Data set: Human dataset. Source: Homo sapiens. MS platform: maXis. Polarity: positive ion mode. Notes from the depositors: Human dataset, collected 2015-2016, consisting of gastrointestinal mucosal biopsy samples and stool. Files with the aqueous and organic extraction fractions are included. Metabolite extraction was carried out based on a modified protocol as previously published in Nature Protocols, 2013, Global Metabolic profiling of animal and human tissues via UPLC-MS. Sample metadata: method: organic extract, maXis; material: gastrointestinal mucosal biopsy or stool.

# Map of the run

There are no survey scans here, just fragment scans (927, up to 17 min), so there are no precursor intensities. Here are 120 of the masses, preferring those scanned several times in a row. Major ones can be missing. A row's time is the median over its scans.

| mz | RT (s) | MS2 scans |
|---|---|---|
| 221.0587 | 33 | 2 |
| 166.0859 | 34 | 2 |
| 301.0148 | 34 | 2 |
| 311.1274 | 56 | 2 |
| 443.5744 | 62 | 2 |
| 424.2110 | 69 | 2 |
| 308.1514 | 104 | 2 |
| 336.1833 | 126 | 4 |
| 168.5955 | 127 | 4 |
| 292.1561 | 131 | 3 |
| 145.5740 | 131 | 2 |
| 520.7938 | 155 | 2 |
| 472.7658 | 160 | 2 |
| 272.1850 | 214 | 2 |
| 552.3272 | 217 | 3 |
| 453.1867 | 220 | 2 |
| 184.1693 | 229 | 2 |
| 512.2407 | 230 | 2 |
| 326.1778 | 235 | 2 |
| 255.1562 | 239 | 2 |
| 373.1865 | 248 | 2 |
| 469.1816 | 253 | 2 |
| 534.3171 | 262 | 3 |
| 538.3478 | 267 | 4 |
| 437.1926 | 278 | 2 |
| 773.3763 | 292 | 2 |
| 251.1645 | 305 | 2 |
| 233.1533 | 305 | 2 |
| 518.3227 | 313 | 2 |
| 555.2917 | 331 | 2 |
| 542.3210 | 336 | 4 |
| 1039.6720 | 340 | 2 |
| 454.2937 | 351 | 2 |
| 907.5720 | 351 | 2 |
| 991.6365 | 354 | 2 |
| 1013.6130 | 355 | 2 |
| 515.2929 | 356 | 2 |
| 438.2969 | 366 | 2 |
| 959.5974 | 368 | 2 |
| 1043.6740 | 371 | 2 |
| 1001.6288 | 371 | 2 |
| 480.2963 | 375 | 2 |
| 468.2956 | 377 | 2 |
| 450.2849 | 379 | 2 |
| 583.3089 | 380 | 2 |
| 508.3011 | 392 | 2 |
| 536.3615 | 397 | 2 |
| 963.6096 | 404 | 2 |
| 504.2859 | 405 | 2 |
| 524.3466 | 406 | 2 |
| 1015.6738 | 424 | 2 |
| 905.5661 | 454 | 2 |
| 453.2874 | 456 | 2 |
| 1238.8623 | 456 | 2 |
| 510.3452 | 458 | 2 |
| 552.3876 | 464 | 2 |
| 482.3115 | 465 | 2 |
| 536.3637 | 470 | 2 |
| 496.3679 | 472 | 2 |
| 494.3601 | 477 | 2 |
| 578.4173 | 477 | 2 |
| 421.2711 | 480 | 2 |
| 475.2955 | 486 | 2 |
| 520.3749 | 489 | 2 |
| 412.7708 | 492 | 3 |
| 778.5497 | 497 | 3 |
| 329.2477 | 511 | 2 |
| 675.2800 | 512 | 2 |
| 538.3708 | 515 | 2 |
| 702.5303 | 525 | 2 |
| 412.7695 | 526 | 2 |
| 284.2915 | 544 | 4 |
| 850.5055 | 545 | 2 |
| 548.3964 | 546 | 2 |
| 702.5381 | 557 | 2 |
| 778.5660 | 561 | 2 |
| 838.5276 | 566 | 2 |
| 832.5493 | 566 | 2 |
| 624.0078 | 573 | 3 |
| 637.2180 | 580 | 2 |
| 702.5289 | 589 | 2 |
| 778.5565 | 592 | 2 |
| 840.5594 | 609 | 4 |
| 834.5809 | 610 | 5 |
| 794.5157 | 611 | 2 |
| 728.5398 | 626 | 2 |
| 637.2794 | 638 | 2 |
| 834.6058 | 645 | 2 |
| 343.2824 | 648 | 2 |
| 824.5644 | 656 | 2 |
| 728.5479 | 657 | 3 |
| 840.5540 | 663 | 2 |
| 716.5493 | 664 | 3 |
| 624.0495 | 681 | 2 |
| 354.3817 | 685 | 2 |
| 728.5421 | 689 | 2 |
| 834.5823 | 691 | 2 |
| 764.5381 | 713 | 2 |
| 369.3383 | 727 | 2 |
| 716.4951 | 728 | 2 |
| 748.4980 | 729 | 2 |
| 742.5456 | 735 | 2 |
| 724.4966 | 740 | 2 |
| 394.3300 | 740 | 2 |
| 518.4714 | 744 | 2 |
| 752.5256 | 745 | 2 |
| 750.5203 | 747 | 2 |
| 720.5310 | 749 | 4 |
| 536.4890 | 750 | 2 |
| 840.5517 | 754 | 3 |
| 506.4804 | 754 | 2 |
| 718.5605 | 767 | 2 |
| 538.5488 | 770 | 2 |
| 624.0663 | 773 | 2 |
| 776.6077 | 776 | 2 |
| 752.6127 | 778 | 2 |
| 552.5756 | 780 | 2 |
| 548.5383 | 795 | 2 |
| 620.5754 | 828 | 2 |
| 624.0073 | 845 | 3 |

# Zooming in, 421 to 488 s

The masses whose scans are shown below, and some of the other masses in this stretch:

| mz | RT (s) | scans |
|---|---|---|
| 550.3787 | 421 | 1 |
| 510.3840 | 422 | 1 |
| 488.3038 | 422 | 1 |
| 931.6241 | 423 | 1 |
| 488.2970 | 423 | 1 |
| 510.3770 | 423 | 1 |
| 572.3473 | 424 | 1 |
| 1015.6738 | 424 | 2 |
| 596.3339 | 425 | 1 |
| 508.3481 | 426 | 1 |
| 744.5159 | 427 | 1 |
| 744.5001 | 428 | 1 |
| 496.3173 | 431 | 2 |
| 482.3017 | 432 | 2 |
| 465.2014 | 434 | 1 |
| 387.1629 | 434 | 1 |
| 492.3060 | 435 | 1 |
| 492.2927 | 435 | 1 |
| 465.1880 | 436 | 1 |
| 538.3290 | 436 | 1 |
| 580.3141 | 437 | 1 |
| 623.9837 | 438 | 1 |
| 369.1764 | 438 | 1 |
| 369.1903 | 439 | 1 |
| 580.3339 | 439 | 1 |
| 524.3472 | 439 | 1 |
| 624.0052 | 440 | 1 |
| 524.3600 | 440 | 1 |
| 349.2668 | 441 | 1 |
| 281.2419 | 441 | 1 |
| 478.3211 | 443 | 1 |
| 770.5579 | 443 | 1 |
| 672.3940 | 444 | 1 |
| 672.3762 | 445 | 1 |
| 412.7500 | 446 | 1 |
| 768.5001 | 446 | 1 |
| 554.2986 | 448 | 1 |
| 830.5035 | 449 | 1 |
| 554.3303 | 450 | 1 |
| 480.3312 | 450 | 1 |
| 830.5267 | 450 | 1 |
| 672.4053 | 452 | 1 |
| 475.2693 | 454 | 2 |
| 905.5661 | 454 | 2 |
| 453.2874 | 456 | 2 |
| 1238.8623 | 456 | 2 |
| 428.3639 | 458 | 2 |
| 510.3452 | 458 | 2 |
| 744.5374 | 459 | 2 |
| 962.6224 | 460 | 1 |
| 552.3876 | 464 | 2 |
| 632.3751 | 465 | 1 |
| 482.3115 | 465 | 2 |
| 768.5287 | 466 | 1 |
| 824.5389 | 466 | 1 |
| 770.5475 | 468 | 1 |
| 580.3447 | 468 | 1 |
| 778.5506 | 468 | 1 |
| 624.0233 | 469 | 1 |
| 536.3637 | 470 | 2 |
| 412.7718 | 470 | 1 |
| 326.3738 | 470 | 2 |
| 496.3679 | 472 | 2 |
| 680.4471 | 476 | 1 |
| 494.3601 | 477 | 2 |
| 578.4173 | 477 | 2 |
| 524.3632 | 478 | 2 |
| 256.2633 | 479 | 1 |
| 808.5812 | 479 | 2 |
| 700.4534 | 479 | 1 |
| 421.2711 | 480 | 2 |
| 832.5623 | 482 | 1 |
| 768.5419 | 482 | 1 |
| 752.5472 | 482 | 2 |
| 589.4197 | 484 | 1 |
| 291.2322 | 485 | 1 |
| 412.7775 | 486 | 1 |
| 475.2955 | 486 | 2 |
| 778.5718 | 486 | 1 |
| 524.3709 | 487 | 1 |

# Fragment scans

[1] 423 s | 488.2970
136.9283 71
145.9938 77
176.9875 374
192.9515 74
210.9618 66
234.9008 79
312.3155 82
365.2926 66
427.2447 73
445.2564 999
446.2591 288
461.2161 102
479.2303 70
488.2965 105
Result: Tentative formulas, best first: C21H47NO9P+ 0.26. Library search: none.

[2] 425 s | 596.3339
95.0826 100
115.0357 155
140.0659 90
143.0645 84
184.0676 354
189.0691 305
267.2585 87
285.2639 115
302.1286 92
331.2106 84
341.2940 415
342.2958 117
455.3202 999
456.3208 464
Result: Tentative composition C31H51NO8P+.

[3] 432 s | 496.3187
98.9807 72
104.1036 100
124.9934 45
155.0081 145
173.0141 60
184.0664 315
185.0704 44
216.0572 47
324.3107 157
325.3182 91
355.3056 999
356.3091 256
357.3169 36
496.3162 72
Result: Tentative formulas, best first: C26H46N3O4S+ 0.34. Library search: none.

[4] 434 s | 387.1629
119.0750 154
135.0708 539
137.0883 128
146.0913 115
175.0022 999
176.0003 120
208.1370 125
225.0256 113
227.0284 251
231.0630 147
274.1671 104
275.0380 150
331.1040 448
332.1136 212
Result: By mass alone: 146.0913 C5H12N3O2+. No confident formula. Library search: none.

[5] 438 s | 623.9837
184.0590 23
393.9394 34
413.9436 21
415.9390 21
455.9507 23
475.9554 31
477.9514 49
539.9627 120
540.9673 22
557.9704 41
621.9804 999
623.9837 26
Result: Likely inorganic or metal-containing ion. Estimated probability 0.80.

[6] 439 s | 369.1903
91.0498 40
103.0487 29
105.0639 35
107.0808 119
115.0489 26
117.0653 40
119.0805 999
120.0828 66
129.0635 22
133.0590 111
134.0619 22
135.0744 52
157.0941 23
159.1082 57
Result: By mass alone: 119.0805 C4H11N2O2+, 107.0808 C3H11N2O2+. No confident formula. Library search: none.

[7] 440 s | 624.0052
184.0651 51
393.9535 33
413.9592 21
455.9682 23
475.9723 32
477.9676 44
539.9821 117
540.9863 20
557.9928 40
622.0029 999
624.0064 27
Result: Likely inorganic or metal-containing ion. Estimated probability 0.80.

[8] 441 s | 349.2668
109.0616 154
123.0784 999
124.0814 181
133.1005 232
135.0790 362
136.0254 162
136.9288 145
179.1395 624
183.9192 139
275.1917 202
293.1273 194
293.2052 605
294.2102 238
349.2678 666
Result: By mass alone: 133.1005 C10H13+. No confident formula. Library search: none.

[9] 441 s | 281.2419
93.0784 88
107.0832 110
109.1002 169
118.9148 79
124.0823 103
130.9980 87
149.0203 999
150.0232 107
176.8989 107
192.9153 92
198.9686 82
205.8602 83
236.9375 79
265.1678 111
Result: No confident formula. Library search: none.

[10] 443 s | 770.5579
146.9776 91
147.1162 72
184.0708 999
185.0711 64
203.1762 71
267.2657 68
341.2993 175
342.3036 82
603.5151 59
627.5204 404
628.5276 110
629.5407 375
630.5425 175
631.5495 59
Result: Mass differences fit C2H8NO4P to 629.5407. By mass alone: 147.1162 C11H15+. No confident formula. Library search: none.

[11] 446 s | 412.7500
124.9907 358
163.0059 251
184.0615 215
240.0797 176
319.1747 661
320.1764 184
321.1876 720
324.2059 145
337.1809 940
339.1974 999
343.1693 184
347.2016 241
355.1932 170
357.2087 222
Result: No confident formula. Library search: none.

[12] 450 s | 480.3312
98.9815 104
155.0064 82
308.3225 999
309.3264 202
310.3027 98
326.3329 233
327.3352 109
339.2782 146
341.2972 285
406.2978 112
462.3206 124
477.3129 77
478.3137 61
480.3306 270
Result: Tentative composition C27H46NO6+. Much of the strong signal is not assigned to this ion.

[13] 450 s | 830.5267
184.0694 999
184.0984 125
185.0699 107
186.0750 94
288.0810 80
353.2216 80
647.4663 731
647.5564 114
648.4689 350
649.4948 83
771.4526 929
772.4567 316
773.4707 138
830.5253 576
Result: Tentative composition C45H78NNaO9P+. Estimated probability 0.76.
Assigned peaks: 830.5253 = C45H78NNaO9P+ precursor; 773.4707 = C42H71NaO9P+ (loss of C3H7N); 771.4526 = C42H69NaO9P+ (loss of C3H9N)

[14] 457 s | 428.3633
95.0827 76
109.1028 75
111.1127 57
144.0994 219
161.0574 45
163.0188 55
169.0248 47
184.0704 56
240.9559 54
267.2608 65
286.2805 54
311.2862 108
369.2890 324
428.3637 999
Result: Mass differences fit C3H9N to 369.2890. No confident formula. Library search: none.

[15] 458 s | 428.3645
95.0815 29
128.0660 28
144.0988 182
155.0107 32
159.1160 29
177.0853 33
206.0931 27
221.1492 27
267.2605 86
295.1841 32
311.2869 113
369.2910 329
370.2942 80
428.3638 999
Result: Mass differences fit C3H9N to 369.2910. By mass alone: 159.1160 C12H15+. No confident formula. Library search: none.

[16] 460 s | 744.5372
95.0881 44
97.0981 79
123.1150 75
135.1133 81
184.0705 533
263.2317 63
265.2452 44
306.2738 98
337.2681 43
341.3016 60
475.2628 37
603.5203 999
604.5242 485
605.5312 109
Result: Tentative formulas, best first: C42H75NNaO8+ 0.11. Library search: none.

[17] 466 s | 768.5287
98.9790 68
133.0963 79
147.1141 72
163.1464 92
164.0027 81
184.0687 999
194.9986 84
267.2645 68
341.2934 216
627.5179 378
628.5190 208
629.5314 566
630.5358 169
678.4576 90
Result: By mass alone: 133.0963 C5H13N2O2+. No confident formula. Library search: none.

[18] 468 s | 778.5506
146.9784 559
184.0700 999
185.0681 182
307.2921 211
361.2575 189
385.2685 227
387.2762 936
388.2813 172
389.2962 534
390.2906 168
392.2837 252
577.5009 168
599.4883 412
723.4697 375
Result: No confident formula. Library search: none.

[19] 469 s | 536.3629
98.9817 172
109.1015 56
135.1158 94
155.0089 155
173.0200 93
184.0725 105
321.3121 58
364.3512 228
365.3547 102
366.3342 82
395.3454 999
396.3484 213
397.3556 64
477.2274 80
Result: Mass differences fit C2H8NO4P to 395.3454. By mass alone: 135.1158 C10H15+, 109.1015 C8H13+. No confident formula. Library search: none.

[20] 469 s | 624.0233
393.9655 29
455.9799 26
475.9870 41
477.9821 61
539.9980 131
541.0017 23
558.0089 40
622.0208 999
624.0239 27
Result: Likely inorganic or metal-containing ion. A better scan would help confirm this. Estimated probability 0.78.

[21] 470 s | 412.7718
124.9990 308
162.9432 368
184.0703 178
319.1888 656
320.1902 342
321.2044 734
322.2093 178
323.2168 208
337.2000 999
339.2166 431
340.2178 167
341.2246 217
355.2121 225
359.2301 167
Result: No confident formula. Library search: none.

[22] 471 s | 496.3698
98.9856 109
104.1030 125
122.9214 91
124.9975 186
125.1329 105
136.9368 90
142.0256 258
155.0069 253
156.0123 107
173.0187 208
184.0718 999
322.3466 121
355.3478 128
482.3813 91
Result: By mass alone: 125.1329 C9H17+. No confident formula. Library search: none.

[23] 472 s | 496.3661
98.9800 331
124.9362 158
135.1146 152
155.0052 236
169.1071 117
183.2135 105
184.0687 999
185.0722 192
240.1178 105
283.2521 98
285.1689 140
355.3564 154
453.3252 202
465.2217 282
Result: By mass alone: 169.1071 C7H13N4O+. No confident formula. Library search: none.

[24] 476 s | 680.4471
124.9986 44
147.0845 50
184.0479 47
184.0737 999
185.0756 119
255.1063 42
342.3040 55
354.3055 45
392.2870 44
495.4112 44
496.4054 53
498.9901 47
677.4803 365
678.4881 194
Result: Likely the lipid PS 28:0 (C34H66NO10P, [M+H]+). A better scan would help confirm this. Estimated probability 0.71.
Assigned peaks: 124.9986 = C2H6O4P+

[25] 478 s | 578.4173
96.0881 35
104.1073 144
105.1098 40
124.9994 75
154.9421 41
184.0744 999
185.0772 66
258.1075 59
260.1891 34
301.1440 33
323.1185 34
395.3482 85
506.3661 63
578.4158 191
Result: Likely the lipid LPC 22:1 (C30H60NO7P, [M+H]+). Estimated probability 0.76.
Assigned peaks: 578.4158 = C30H61NO7P+ precursor; 395.3482 = C25H47O3+; 258.1075 = C8H21NO6P+; 124.9994 = C2H6O4P+; 104.1073 = C5H14NO+

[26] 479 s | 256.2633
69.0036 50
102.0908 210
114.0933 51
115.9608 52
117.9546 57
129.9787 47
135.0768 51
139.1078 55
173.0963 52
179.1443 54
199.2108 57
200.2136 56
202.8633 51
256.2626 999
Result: Tentative composition C16H34NO+.

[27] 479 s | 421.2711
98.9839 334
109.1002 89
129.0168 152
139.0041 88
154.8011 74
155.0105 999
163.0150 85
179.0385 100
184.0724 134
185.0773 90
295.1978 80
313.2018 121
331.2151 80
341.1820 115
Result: Tentative composition C21H42O6P+. Estimated probability 0.54.
Chance of each structure for C21H41O6P [M+H]+: CPA(18:0/0:0), CCCCCCCCCCCCCCCCCC(=O)OCC1COP(=O)(O)O1, p=0.20; CCCCCCCC=CCCCCCCCCC1OCC(COP(=O)(O)O)O1, p=0.12; CCCCCCCCC=CCCCCCCCC1OCC(COP(=O)(O)O)O1, p=0.08; other, p=0.60
Assigned peaks: 163.0150 = C5H8O4P+; 155.0105 = C3H8O5P+; 109.1002 = C8H13+; 98.9839 = H4O4P+

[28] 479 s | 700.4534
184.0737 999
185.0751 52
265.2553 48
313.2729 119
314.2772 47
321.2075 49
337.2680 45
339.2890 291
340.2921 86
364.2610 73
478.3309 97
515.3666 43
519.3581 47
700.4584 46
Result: Tentative composition C37H67NO9P+. Estimated probability 0.59.
Assigned peaks: 700.4584 = C37H67NO9P+ precursor; 519.3581 = C31H52O4P+; 515.3666 = C25H56O8P+; 339.2890 = C21H39O3+; 313.2729 = C19H37O3+

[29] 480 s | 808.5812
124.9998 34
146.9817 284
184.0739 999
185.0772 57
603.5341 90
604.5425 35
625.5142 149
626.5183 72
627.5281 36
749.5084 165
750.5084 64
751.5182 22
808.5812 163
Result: Tentative composition C44H84NNaO8P+. Another ion of the same compound would help confirm this. Estimated probability 0.88.
Assigned peaks: 808.5812 = C44H84NNaO8P+ precursor; 749.5084 = C41H75NaO8P+ (loss of C3H9N); 603.5341 = C39H71O4+; 146.9817 = C2H5NaO4P+

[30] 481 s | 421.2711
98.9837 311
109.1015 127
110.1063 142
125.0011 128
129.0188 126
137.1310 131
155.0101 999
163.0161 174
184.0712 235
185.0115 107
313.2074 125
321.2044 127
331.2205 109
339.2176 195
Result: Tentative composition C21H42O6P+.

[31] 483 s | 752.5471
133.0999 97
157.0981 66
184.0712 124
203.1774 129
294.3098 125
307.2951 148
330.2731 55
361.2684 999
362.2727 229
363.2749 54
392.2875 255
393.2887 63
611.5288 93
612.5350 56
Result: By mass alone: 133.0999 C10H13+. No confident formula. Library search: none.

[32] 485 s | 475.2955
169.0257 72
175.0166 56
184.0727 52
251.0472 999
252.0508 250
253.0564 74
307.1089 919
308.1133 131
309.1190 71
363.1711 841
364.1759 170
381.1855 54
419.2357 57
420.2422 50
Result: Likely formula C28H43O4P ([M+H]+, ion C28H44O4P+). Estimated probability 0.86. Likely class: Organic phosphoric acids and derivatives.
Chance of each structure for C28H43O4P [M+H]+: bis(2,4-ditert-butylphenyl) hydrogen phosphate, CC(C)(C)c1ccc(OP(=O)(O)Oc2ccc(C(C)(C)C)cc2C(C)(C)C)c(C(C)(C)C)c1, p=0.52; other, p=0.48
Assigned peaks: 363.1711 = C20H28O4P+; 307.1089 = C16H20O4P+

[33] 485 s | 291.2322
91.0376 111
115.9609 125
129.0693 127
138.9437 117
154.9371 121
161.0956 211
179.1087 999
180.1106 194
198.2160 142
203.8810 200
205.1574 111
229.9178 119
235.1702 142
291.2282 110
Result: Composition C19H31O2+; not identified further. A better scan would help confirm this. Much of the strong signal is not assigned to this ion.

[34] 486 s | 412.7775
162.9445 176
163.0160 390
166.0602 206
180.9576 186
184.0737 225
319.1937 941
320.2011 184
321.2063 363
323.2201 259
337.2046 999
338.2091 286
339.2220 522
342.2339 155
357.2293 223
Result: No confident formula. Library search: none.

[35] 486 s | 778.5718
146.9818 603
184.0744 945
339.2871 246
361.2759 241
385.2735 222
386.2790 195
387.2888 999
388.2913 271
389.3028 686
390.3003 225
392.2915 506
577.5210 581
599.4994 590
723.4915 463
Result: Composition C45H81NO7P+; not identified further. Estimated probability 0.91.
Assigned peaks: 599.4994 = C39H67O4+; 577.5210 = C40H67NO+•; 390.3003 = C24H40NO3+; 389.3028 = C25H41O3+; 387.2888 = C25H39O3+; 386.2790 = C21H41NO3P+; 385.2735 = C25H37O3+; 361.2759 = C26H35N+•; 339.2871 = C21H39O3+

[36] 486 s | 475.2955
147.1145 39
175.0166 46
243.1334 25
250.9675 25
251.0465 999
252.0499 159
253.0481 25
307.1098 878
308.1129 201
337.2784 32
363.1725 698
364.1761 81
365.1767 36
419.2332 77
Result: Likely formula C28H43O4P ([M+H]+, ion C28H44O4P+). Estimated probability 0.88. Likely class: Organic phosphoric acids and derivatives.
Assigned peaks: 419.2332 = C24H36O4P+ (loss of C4H8); 363.1725 = C20H28O4P+; 307.1098 = C16H20O4P+

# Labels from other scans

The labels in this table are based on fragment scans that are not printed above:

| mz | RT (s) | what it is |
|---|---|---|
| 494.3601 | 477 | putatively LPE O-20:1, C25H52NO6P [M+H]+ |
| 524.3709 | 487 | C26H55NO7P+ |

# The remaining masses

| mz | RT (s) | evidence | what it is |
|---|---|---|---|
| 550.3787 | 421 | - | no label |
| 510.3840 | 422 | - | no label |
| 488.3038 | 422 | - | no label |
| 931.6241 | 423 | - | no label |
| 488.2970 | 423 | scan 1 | no label |
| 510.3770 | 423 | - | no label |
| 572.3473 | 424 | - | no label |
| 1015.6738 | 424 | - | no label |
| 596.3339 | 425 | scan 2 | tentatively C31H51NO8P+ |
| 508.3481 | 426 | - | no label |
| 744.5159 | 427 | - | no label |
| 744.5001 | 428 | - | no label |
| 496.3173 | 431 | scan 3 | no label |
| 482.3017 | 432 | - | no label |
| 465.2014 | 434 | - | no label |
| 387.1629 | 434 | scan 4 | no label |
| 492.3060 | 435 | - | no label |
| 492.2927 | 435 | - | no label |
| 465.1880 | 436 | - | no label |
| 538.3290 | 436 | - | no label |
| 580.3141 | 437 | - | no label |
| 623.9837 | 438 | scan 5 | probably an inorganic or metal-containing ion |
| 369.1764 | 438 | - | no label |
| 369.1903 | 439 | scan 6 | no label |
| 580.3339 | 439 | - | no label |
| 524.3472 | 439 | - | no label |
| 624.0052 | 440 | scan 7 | probably an inorganic or metal-containing ion |
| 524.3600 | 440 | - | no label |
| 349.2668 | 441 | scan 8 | no label |
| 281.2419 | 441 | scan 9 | no label |
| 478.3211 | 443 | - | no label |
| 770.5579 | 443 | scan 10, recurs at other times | no label (perhaps background, or a peak's tail) |
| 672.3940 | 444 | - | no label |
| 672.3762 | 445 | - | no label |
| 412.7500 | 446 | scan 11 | no label |
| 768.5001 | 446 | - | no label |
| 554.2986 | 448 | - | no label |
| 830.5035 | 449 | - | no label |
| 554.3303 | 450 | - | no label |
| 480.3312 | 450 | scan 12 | tentatively C27H46NO6+ (the spectrum may be mixed) |
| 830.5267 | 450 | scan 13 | tentatively C45H78NNaO9P+ |
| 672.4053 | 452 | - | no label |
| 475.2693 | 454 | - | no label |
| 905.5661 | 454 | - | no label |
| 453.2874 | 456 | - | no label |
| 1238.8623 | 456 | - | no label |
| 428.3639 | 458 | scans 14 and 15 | no label |
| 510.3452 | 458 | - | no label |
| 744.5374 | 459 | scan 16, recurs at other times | no label (perhaps background, or a peak's tail) |
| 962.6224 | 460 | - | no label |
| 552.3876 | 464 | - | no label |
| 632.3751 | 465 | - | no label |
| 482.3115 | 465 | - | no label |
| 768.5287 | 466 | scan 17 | no label |
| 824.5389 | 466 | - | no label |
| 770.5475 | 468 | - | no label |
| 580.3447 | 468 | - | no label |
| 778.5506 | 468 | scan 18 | no label |
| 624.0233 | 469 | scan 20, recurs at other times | probably an inorganic or metal-containing ion (perhaps background, or a peak's tail) |
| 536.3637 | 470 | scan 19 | no label |
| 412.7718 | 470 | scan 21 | no label |
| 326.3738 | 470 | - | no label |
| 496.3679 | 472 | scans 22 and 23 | no label |
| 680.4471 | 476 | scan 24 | likely PS 28:0, C34H66NO10P [M+H]+ |
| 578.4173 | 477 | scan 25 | likely LPC 22:1, C30H60NO7P [M+H]+ |
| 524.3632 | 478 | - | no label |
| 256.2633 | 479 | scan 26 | tentatively C16H34NO+ |
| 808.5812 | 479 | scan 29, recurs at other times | tentatively C44H84NNaO8P+ (perhaps background, or a peak's tail) |
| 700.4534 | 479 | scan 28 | tentatively C37H67NO9P+ |
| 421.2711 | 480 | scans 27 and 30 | tentatively C21H42O6P+ |
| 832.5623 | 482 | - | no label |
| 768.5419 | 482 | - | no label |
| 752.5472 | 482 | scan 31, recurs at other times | no label (perhaps background, or a peak's tail) |
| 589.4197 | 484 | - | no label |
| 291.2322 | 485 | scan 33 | probably C19H31O2+ (the spectrum may be mixed) |
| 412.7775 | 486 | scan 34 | no label |
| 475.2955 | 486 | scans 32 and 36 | probably C28H43O4P [M+H]+ |
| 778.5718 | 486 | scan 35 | C45H81NO7P+ |